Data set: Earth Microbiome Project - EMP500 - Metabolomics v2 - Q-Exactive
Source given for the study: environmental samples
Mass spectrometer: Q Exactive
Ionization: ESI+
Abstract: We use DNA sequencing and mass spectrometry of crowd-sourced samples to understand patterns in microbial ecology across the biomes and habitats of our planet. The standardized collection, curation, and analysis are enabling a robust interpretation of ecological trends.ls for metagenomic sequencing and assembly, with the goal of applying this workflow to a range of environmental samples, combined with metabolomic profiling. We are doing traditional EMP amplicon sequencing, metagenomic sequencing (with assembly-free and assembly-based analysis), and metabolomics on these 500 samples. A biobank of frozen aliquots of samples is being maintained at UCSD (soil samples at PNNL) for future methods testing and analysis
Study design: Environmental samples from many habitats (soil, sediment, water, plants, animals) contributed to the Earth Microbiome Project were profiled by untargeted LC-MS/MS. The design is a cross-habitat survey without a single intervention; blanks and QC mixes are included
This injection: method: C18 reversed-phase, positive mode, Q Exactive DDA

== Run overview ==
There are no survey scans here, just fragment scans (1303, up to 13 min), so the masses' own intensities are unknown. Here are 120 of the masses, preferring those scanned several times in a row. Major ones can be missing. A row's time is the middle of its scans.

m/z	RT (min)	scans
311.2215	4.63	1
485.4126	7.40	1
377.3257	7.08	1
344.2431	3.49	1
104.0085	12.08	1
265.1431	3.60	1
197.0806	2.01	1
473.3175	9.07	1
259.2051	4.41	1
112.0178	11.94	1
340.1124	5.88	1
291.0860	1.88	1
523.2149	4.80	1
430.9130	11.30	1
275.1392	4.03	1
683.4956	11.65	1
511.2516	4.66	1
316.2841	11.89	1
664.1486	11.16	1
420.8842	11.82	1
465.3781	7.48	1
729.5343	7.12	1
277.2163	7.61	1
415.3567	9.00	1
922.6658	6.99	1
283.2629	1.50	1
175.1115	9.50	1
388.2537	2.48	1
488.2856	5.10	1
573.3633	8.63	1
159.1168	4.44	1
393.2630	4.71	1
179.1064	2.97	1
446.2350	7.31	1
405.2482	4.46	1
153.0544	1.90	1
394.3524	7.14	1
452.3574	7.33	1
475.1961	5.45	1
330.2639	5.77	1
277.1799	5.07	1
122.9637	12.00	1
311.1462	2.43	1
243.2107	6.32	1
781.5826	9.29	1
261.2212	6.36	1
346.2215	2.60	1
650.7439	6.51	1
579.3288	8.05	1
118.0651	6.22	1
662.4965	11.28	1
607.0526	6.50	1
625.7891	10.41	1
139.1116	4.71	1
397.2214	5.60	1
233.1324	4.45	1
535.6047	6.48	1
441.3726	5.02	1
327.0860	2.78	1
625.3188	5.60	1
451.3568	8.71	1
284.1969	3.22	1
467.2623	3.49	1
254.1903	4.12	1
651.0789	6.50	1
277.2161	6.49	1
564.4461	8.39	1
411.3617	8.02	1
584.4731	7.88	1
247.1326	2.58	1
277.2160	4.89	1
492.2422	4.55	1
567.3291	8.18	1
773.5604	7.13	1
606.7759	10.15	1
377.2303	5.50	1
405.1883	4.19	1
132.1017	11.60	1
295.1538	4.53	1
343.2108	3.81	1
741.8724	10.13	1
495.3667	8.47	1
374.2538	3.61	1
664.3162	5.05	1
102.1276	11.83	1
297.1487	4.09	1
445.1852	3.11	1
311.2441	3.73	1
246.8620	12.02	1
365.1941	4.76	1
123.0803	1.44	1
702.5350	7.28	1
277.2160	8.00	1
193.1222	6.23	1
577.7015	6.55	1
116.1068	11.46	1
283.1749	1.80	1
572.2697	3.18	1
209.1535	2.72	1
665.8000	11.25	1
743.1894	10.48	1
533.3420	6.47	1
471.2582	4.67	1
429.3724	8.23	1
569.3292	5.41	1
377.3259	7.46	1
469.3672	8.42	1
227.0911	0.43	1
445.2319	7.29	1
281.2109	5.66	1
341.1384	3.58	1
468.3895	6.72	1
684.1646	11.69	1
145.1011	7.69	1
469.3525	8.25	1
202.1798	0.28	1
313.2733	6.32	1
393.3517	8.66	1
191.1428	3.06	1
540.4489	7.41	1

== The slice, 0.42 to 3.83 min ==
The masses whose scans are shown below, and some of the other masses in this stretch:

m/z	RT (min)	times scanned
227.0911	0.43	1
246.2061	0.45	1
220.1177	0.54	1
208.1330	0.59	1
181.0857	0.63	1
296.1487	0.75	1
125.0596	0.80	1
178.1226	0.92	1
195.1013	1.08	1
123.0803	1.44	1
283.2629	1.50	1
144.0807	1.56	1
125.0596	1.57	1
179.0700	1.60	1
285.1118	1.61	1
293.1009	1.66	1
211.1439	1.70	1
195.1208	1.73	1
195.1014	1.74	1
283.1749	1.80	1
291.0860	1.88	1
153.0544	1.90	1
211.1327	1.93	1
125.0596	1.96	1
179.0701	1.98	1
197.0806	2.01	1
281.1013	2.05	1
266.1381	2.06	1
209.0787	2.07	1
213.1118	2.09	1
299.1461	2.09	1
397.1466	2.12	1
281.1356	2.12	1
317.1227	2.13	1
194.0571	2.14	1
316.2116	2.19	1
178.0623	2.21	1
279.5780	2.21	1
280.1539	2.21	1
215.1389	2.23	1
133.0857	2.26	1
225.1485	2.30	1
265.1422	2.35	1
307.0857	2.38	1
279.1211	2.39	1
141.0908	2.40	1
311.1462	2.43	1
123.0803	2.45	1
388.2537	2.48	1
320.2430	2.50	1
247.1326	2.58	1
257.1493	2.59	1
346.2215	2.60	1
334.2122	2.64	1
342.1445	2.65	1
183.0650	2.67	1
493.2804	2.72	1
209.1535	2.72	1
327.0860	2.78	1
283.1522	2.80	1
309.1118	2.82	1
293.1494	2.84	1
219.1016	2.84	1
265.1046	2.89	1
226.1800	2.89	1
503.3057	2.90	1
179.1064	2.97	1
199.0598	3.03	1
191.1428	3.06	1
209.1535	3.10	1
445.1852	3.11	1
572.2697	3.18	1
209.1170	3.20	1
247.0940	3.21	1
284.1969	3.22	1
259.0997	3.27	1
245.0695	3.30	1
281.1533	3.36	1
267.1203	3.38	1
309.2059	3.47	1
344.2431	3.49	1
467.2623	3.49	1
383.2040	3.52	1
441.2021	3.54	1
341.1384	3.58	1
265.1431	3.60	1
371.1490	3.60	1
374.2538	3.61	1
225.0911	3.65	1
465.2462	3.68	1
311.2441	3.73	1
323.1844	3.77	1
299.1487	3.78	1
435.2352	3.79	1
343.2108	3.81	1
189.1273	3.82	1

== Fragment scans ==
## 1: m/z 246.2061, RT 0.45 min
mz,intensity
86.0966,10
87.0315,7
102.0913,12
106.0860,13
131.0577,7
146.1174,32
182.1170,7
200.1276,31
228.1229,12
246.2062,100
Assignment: Best ion formula, uncertain: C13H28NO3+. Confidence 0.77.
Assigned peaks:
  m/z 86.0966 C5H12N+
  m/z 102.0913 C5H12NO+
  m/z 106.0860 C4H12NO2+
  m/z 146.1174 C7H16NO2+
  m/z 246.2062 precursor

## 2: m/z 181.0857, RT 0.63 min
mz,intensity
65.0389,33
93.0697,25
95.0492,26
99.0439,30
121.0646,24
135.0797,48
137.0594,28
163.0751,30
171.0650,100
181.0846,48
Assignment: The ion is C10H13O3+. Confidence 0.99.
Assigned peaks:
  m/z 65.0389 C5H5+
  m/z 93.0697 C7H9+ (C3H4O3 lost)
  m/z 95.0492 C6H7O+ (C4H6O2 lost)
  m/z 99.0439 C5H7O2+ (C5H6O lost)
  m/z 121.0646 C8H9O+ (C2H4O2 lost)
  m/z 135.0797 C9H11O+ (CH2O2 lost)
  m/z 137.0594 C8H9O2+ (C2H4O lost)
  m/z 163.0751 C10H11O2+ (H2O lost)
  m/z 181.0846 precursor

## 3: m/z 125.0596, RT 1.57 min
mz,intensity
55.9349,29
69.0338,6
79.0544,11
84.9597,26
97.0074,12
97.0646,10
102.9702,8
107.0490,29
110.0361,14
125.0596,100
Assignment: The ion is C7H9O2+.

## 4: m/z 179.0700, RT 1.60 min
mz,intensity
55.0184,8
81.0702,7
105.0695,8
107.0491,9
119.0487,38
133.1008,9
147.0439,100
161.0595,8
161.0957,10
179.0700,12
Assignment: Tentatively Methyl 4-hydroxycinnamate, COC(=O)C=Cc1ccc(O)cc1 or a related isomer (C10H10O3, [M+H]+). Confidence 0.51.
Assigned peaks:
  m/z 55.0184 C3H3O+
  m/z 81.0702 C6H9+ (C4H2O3 lost)
  m/z 105.0695 C8H9+ (C2H2O3 lost)
  m/z 107.0491 C7H7O+ (C3H4O2 lost)
  m/z 119.0487 C8H7O+ (C2H4O2 lost)
  m/z 147.0439 C9H7O2+ (CH4O lost)
  m/z 161.0595 C10H9O2+ (H2O lost)
  m/z 179.0700 precursor
Ranked candidates for C10H10O3 [M+H]+:
  Methyl 4-hydroxycinnamate, COC(=O)C=Cc1ccc(O)cc1: 0.38
  Coniferyl aldehyde, COc1cc(C=CC=O)ccc1O: 0.07
  other: 0.55

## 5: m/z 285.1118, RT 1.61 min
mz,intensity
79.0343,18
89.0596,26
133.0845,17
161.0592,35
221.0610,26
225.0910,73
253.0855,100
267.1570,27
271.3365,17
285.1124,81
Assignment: The ion is C17H17O4+. This scan alone may not settle the call. Confidence 0.98.
Assigned peaks:
  m/z 161.0592 C10H9O2+
  m/z 225.0910 C15H13O2+ (C2H4O2 lost)
  m/z 253.0855 C16H13O3+ (CH4O lost)
  m/z 285.1124 precursor

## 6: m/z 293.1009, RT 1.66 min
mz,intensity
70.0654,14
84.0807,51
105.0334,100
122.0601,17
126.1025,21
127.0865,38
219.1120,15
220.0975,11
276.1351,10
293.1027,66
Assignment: Best ion formula, uncertain: C11H18KN4O3+. This ion alone may not settle the call. Confidence 0.59.
Assigned peaks:
  m/z 70.0654 C4H8N+
  m/z 84.0807 C5H10N+
  m/z 105.0334 C7H5O+
  m/z 122.0601 C7H8NO+
  m/z 126.1025 C6H12N3+
  m/z 127.0865 C6H11N2O+
  m/z 293.1027 precursor

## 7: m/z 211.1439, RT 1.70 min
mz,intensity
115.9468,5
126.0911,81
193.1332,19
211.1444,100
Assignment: C11H19N2O2+; most likely C11H18N2O2 as [M+H]+. No structure assigned. Confidence 0.89.
Assigned peaks:
  m/z 126.0911 C7H12NO+ (C4H7NO lost)
  m/z 193.1332 C11H17N2O+ (H2O lost)
  m/z 211.1444 precursor
Ranked candidates for C11H18N2O2 [M+H]+:
  1-[2-(2-oxopyrrolidin-1-yl)propyl]pyrrolidin-2-one, CC(CN1CCCC1=O)N1CCCC1=O: 0.12
  other: 0.88

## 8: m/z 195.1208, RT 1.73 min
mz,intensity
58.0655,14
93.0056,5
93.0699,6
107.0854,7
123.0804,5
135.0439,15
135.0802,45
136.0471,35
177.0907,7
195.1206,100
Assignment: C11H16NO2+; most likely C11H15NO2 as [M+H]+. No structure assigned. The selected precursor is its M+1 isotope peak. Confidence 0.73.

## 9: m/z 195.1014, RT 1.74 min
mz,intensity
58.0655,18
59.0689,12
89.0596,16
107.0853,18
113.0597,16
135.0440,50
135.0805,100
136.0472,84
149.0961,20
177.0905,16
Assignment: C11H15O3+; most likely C11H14O3 as [M+H]+. No structure assigned. Confidence 0.87.
Assigned peaks:
  m/z 107.0853 C8H11+ (C3H4O3 lost)
  m/z 113.0597 C6H9O2+ (C5H6O lost)
  m/z 135.0440 C8H7O2+ (C3H8O lost)
  m/z 135.0805 C9H11O+ (C2H4O2 lost)
  m/z 149.0961 C10H13O+ (CH2O2 lost)
  m/z 177.0905 C11H13O2+ (H2O lost)

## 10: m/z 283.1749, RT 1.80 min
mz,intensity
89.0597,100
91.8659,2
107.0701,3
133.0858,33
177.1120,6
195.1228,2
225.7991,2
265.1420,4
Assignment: Likely Hexaethylene glycol, OCCOCCOCCOCCOCCOCCO (C12H26O7, [M+H]+). Confidence 0.83. Class: Organooxygen compounds.
Assigned peaks:
  m/z 89.0597 C4H9O2+ (piece *CCOCCO)
  m/z 133.0858 C6H13O3+ (piece *CCOCCOCCO)
  m/z 177.1120 C8H17O4+ (piece *CCOCCOCCOCCO)
Ranked candidates for C12H26O7 [M+H]+:
  Hexaethylene glycol, OCCOCCOCCOCCOCCOCCO: 0.83
  other: 0.17

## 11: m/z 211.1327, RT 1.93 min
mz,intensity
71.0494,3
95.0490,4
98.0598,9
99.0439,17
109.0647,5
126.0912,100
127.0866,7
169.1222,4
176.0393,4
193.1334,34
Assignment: The ion is C12H19O3+. This scan alone may not settle the call.

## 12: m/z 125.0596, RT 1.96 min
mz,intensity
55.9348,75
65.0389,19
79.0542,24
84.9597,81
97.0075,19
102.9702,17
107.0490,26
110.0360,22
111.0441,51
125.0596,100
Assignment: The ion is C7H9O2+.

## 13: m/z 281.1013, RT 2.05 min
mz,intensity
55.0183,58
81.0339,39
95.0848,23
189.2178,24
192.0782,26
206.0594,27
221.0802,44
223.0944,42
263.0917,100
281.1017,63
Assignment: Best ion formula, uncertain: C14H17O6+. This scan alone may not settle the call. Confidence 0.78.
Assigned peaks:
  m/z 55.0183 C3H3O+
  m/z 81.0339 C5H5O+
  m/z 95.0848 C7H11+
  m/z 192.0782 C11H12O3+•
  m/z 221.0802 C12H13O4+ (C2H4O2 lost)
  m/z 263.0917 C14H15O5+ (H2O lost)
  m/z 281.1017 precursor

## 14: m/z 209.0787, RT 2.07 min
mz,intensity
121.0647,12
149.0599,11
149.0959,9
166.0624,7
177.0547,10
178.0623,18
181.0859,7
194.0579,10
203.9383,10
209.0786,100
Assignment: Low-mass fragments fit 149.0959 C10H13O+, 121.0647 C8H9O+.

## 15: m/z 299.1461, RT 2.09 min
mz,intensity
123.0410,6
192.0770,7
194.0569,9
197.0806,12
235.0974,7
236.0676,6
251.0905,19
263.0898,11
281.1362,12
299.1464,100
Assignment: Best ion formula, uncertain: C13H24NaO6+. This scan alone may not settle the call.

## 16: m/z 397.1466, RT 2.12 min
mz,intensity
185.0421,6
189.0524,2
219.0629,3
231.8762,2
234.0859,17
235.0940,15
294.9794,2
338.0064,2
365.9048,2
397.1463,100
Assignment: Tentatively Dihydrosyringin, COc1cc(CCCO)cc(OC)c1OC1OC(CO)C(O)C(O)C1O or a related isomer (C17H26O9, [M+Na]+). Confidence 0.52. Class: Organooxygen compounds.
Assigned peaks:
  m/z 185.0421 C6H10NaO5+
  m/z 189.0524 C9H10NaO3+
  m/z 219.0629 C10H12NaO4+
  m/z 234.0859 C11H15NaO4+•
  m/z 235.0940 C11H16NaO4+
  m/z 397.1463 precursor

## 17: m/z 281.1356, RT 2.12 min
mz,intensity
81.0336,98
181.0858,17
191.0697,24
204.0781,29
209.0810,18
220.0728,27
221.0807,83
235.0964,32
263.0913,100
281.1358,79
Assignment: Low-mass fragments fit 81.0336 C5H5O+.

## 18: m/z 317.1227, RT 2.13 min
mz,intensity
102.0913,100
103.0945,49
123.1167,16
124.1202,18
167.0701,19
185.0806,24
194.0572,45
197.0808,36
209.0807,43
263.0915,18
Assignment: C14H21O8+; most likely C14H20O8 as [M+H]+. No structure assigned. Confidence 0.95.
Assigned peaks:
  m/z 123.1167 C9H15+
  m/z 167.0701 C9H11O3+
  m/z 185.0806 C9H13O4+
  m/z 194.0572 C10H10O4+•
  m/z 197.0808 C10H13O4+
  m/z 209.0807 C11H13O4+
  m/z 263.0915 C14H15O5+ (3 H2O lost)

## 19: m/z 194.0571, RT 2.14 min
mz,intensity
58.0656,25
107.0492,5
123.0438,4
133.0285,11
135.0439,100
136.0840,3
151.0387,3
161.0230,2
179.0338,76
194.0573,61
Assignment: Low-mass fragments fit 58.0656 C3H8N+. Tentative formulas, best first: C6H13NO4P+ 0.22.

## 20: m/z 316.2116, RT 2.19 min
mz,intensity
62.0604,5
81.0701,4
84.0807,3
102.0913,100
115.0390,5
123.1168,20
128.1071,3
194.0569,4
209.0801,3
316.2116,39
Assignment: C16H30NO5+; most likely C16H29NO5 as [M+H]+. No structure assigned. Confidence 0.89. Class: Fatty Acyls.
Assigned peaks:
  m/z 62.0604 C2H8NO+
  m/z 81.0701 C6H9+
  m/z 102.0913 C5H12NO+
  m/z 115.0390 C5H7O3+
  m/z 123.1168 C9H15+
  m/z 316.2116 precursor
Ranked candidates for C16H29NO5 [M+H]+:
  COC(=O)CCC(=O)OCCN1C(C)(C)CC(O)CC1(C)C: 0.11
  CC1(C)CC(OC(=O)CCCC(=O)O)CC(C)(C)N1CCO (in silico): 0.03
  COC(=O)CCC(=O)OC1CC(C)(C)N(CCO)C(C)(C)C1 (in silico): 0.03
  other: 0.83

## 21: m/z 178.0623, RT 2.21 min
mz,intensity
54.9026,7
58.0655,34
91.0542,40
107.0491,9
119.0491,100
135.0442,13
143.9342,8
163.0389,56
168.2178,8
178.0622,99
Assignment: Probably not a sample metabolite as such: calcium adduct ion, CaC4H14N2O3+. Confidence 0.57.

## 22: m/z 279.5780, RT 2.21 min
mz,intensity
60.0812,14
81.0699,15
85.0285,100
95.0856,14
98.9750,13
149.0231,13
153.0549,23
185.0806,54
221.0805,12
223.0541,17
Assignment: Low-mass fragments fit 60.0812 C3H10N+.

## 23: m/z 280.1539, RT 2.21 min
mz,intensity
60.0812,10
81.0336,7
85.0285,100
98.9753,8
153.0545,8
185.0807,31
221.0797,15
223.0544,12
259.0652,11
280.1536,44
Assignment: The ion is C15H22NO4+. This scan alone may not settle the call. Confidence 0.97.
Assigned peaks:
  m/z 60.0812 C3H10N+
  m/z 81.0336 C5H5O+
  m/z 85.0285 C4H5O2+
  m/z 153.0545 C8H9O3+
  m/z 185.0807 C9H13O4+ (C6H9N lost)
  m/z 221.0797 C12H13O4+ (C3H9N lost)
  m/z 280.1536 precursor

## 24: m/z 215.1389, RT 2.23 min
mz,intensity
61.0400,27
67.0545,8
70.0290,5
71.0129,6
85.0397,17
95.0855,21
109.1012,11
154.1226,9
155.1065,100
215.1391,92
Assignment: [M+H]+ of C10H18N2O3; best candidate, uncertain: Dethiobiotin, CC1NC(=O)NC1CCCCCC(=O)O. Confidence 0.59.
Assigned peaks:
  m/z 67.0545 C5H7+
  m/z 70.0290 C3H4NO+
  m/z 71.0129 C3H3O2+
  m/z 85.0397 C3H5N2O+
  m/z 95.0855 C7H11+
  m/z 109.1012 C8H13+
  m/z 154.1226 C9H16NO+ (CH3NO2 lost)
  m/z 155.1065 C9H15O2+ (CH4N2O lost)
  m/z 215.1391 precursor
Ranked candidates for C10H18N2O3 [M+H]+:
  Dethiobiotin, CC1NC(=O)NC1CCCCCC(=O)O: 0.59
  other: 0.41

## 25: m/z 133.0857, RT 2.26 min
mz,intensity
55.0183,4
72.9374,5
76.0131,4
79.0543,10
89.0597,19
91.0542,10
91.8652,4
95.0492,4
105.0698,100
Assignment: Precursor loses 3 H2O to 79.0543. Low-mass fragments fit 89.0597 C4H9O2+.

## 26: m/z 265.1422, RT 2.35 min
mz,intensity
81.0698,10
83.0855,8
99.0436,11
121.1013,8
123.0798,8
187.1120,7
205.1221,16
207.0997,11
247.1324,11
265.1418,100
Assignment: Best ion formula, uncertain: C15H21O4+. This scan alone may not settle the call. Confidence 0.61.
Assigned peaks:
  m/z 81.0698 C6H9+
  m/z 83.0855 C6H11+
  m/z 99.0436 C5H7O2+
  m/z 121.1013 C9H13+
  m/z 123.0798 C8H11O+
  m/z 187.1120 C13H15O+ (C2H6O3 lost)
  m/z 205.1221 C13H17O2+ (C2H4O2 lost)
  m/z 247.1324 C15H19O3+ (H2O lost)
  m/z 265.1418 precursor

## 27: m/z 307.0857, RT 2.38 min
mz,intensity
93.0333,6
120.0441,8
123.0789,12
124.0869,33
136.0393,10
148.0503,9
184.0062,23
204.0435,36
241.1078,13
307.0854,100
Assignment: Likely Cc1cc(C)nc(NS(=O)(=O)c2ccc(NC=O)cc2)n1 (C13H14N4O3S, [M+H]+). Confidence 0.73. Class: Benzene and substituted derivatives.
Assigned peaks:
  m/z 93.0333 C6H5O+
  m/z 120.0441 C7H6NO+ (piece *c1ccc(NC=O)cc1)
  m/z 123.0789 C6H9N3+•
  m/z 124.0869 C6H10N3+ (piece *Nc1nc(C)cc(C)n1)
  m/z 136.0393 C7H6NO2+
  m/z 148.0503 C7H6N3O+
  m/z 184.0062 C7H6NO3S+ (piece *S(=O)(=O)c1ccc(NC=O)cc1)
  m/z 204.0435 C6H10N3O3S+
  m/z 241.1078 C13H13N4O+ (H2O2S lost)
  m/z 307.0854 precursor
Ranked candidates for C13H14N4O3S [M+H]+:
  Cc1cc(C)nc(NS(=O)(=O)c2ccc(NC=O)cc2)n1: 0.73
  other: 0.27

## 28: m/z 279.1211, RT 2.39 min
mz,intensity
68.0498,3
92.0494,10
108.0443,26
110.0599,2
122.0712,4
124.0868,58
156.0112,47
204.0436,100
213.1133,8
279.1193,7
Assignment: Low-mass fragments fit 124.0868 C6H10N3+, 108.0443 C6H6NO+, 92.0494 C6H6N+.

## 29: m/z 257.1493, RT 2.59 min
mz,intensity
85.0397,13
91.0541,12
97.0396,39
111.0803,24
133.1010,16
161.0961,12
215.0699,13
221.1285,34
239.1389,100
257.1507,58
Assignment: [M+H]+ of C12H20N2O4; best candidate, uncertain: O=C(O)CCCCCCC1OCC2NC(=O)NC21. Confidence 0.53.
Assigned peaks:
  m/z 85.0397 C3H5N2O+
  m/z 91.0541 C7H7+
  m/z 97.0396 C4H5N2O+
  m/z 111.0803 C7H11O+
  m/z 133.1010 C10H13+
  m/z 161.0961 C11H13O+
  m/z 221.1285 C12H17N2O2+ (2 H2O lost)
  m/z 239.1389 C12H19N2O3+ (H2O lost)
  m/z 257.1507 precursor
Ranked candidates for C12H20N2O4 [M+H]+:
  O=C(O)CCCCCCC1OCC2NC(=O)NC21: 0.53
  other: 0.47

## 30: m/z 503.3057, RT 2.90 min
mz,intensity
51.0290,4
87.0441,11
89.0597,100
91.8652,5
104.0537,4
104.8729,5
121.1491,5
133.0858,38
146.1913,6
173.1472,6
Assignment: Likely undecaethylene glycol, OCCOCCOCCOCCOCCOCCOCCOCCOCCOCCOCCO (C22H46O12, [M+H]+). Confidence 0.84. Class: Organooxygen compounds.
Assigned peaks:
  m/z 87.0441 C4H7O2+
  m/z 89.0597 C4H9O2+ (piece *CCOCCO)
  m/z 133.0858 C6H13O3+ (piece *CCOCCOCCO)
Ranked candidates for C22H46O12 [M+H]+:
  undecaethylene glycol, OCCOCCOCCOCCOCCOCCOCCOCCOCCOCCOCCO: 0.84
  other: 0.16

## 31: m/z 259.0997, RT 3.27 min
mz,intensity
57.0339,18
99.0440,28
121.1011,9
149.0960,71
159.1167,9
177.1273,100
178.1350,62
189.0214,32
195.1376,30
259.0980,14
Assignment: Best ion formula, uncertain: C12H19O4S+. Confidence 0.87.
Assigned peaks:
  m/z 57.0339 C3H5O+
  m/z 99.0440 C5H7O2+
  m/z 121.1011 C9H13+
  m/z 149.0960 C10H13O+
  m/z 159.1167 C12H15+
  m/z 177.1273 C12H17O+ (H2O3S lost)
  m/z 178.1350 C12H18O+•
  m/z 189.0214 C7H9O4S+ (C5H10 lost)
  m/z 195.1376 C12H19O2+ (O2S lost)
  m/z 259.0980 precursor

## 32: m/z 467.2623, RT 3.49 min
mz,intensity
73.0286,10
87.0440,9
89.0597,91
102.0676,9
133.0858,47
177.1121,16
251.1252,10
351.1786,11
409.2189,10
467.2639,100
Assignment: Best ion formula, uncertain: C23H40NaO8+. Confidence 0.62.
Assigned peaks:
  m/z 73.0286 C3H5O2+
  m/z 87.0440 C4H7O2+
  m/z 89.0597 C4H9O2+
  m/z 133.0858 C6H13O3+
  m/z 177.1121 C8H17O4+
  m/z 251.1252 C12H20NaO4+
  m/z 351.1786 C17H28NaO6+
  m/z 409.2189 C20H34NaO7+ (C3H6O lost)
  m/z 467.2639 precursor

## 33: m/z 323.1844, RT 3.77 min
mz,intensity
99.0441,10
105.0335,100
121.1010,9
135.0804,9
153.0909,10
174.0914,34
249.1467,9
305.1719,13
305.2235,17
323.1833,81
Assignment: Best ion formula, uncertain: C18H27O5+. This scan alone may not settle the call. Confidence 0.68.
Assigned peaks:
  m/z 99.0441 C5H7O2+
  m/z 105.0335 C7H5O+
  m/z 121.1010 C9H13+
  m/z 135.0804 C9H11O+
  m/z 153.0909 C9H13O2+
  m/z 323.1833 precursor

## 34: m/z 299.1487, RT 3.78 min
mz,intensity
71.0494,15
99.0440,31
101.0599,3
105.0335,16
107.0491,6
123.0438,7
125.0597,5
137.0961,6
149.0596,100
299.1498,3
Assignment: [M+H]+ of C15H22O6; best candidate, uncertain: 2-[2-[2-(2-hydroxyethoxy)ethoxy]ethoxy]ethyl benzoate, O=C(OCCOCCOCCOCCO)c1ccccc1. Confidence 0.63.
Assigned peaks:
  m/z 71.0494 C4H7O+
  m/z 99.0440 C5H7O2+
  m/z 105.0335 C7H5O+
  m/z 107.0491 C7H7O+
  m/z 123.0438 C7H7O2+
  m/z 125.0597 C7H9O2+
  m/z 137.0961 C9H13O+
  m/z 149.0596 C9H9O2+
  m/z 299.1498 precursor
Ranked candidates for C15H22O6 [M+H]+:
  2-[2-[2-(2-hydroxyethoxy)ethoxy]ethoxy]ethyl benzoate, O=C(OCCOCCOCCOCCO)c1ccccc1: 0.63
  other: 0.37

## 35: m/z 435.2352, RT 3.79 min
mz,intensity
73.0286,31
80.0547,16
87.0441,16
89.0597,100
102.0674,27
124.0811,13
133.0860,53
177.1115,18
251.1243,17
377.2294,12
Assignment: The ion is C22H36NaO7+. This scan alone may not settle the call. Confidence 0.96.
Assigned peaks:
  m/z 73.0286 C3H5O2+
  m/z 87.0441 C4H7O2+
  m/z 89.0597 C4H9O2+
  m/z 133.0860 C6H13O3+
  m/z 177.1115 C8H17O4+
  m/z 251.1243 C12H20NaO4+
  m/z 377.2294 C20H34NaO5+ (C2H2O2 lost)

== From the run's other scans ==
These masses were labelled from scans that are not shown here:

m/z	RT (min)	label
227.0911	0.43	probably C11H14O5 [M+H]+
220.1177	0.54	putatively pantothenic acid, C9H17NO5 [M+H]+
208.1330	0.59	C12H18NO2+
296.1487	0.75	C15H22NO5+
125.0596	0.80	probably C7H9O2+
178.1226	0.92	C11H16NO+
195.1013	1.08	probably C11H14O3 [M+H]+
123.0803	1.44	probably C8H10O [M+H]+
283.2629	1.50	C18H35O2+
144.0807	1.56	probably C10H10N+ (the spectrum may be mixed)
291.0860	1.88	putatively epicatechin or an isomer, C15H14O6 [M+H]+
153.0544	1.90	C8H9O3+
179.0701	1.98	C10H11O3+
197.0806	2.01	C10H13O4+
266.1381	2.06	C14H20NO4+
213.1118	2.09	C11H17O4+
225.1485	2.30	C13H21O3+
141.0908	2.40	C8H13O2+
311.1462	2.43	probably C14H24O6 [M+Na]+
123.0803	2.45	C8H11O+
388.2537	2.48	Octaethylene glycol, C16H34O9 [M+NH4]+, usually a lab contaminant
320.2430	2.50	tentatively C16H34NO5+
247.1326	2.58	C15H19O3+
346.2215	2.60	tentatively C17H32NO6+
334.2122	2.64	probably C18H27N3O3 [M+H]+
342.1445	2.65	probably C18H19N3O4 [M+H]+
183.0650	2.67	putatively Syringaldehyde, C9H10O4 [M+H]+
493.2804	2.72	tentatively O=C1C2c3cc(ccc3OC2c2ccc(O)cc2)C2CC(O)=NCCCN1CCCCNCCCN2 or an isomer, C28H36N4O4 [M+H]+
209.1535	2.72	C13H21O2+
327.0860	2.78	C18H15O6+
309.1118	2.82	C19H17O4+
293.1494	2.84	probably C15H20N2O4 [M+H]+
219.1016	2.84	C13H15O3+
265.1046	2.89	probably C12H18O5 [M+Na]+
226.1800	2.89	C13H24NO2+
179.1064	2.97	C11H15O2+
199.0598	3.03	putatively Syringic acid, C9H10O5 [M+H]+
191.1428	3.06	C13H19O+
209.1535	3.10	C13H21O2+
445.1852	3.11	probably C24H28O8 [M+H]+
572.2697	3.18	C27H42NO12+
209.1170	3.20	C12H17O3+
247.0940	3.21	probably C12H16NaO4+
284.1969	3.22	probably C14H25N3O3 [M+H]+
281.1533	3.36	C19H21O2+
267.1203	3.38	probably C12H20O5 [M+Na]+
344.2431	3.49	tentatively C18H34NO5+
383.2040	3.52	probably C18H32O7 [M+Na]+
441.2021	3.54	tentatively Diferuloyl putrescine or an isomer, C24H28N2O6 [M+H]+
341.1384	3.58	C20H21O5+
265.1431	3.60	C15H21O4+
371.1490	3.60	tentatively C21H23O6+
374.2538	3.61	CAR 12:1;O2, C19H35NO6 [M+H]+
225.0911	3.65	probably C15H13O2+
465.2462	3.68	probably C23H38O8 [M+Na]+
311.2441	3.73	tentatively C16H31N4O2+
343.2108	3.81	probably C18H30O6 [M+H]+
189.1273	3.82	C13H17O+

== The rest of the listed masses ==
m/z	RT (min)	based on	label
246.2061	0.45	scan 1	tentatively C13H28NO3+
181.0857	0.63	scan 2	C10H13O3+
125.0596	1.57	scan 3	probably C7H9O2+
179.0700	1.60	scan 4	tentatively Methyl 4-hydroxycinnamate or an isomer, C10H10O3 [M+H]+
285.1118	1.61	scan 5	probably C17H17O4+
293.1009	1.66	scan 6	tentatively C11H18KN4O3+
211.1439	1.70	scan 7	probably C11H18N2O2 [M+H]+
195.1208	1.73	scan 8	perhaps an isotope peak of C11H16NO2+
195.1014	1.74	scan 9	probably C11H14O3 [M+H]+
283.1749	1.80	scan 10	likely Hexaethylene glycol, C12H26O7 [M+H]+, usually a lab contaminant
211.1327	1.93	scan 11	probably C12H19O3+
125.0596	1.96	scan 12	probably C7H9O2+
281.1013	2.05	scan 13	tentatively C14H17O6+
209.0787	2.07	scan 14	unknown
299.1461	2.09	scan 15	tentatively C13H24NaO6+
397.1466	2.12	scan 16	tentatively Dihydrosyringin or an isomer, C17H26O9 [M+Na]+
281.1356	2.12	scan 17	unknown
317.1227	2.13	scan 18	probably C14H20O8 [M+H]+
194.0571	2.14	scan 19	unknown
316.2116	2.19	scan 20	probably C16H29NO5 [M+H]+
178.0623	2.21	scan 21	probably a calcium adduct ion
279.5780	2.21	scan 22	unknown
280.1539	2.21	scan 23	probably C15H22NO4+
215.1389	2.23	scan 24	tentatively Dethiobiotin, C10H18N2O3 [M+H]+
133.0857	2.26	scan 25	unknown
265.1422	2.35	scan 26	tentatively C15H21O4+
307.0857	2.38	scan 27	likely Cc1cc(C)nc(NS(=O)(=O)c2ccc(NC=O)cc2)n1, C13H14N4O3S [M+H]+
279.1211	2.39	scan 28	unknown
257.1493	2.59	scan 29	tentatively O=C(O)CCCCCCC1OCC2NC(=O)NC21, C12H20N2O4 [M+H]+
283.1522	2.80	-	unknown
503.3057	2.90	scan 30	likely undecaethylene glycol, C22H46O12 [M+H]+, usually a lab contaminant
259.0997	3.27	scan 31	tentatively C12H19O4S+
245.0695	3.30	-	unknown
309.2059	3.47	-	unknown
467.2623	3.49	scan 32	tentatively C23H40NaO8+
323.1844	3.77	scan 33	tentatively C18H27O5+
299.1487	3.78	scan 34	tentatively 2-[2-[2-(2-hydroxyethoxy)ethoxy]ethoxy]ethyl benzoate, C15H22O6 [M+H]+, usually a lab contaminant
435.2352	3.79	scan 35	probably C22H36NaO7+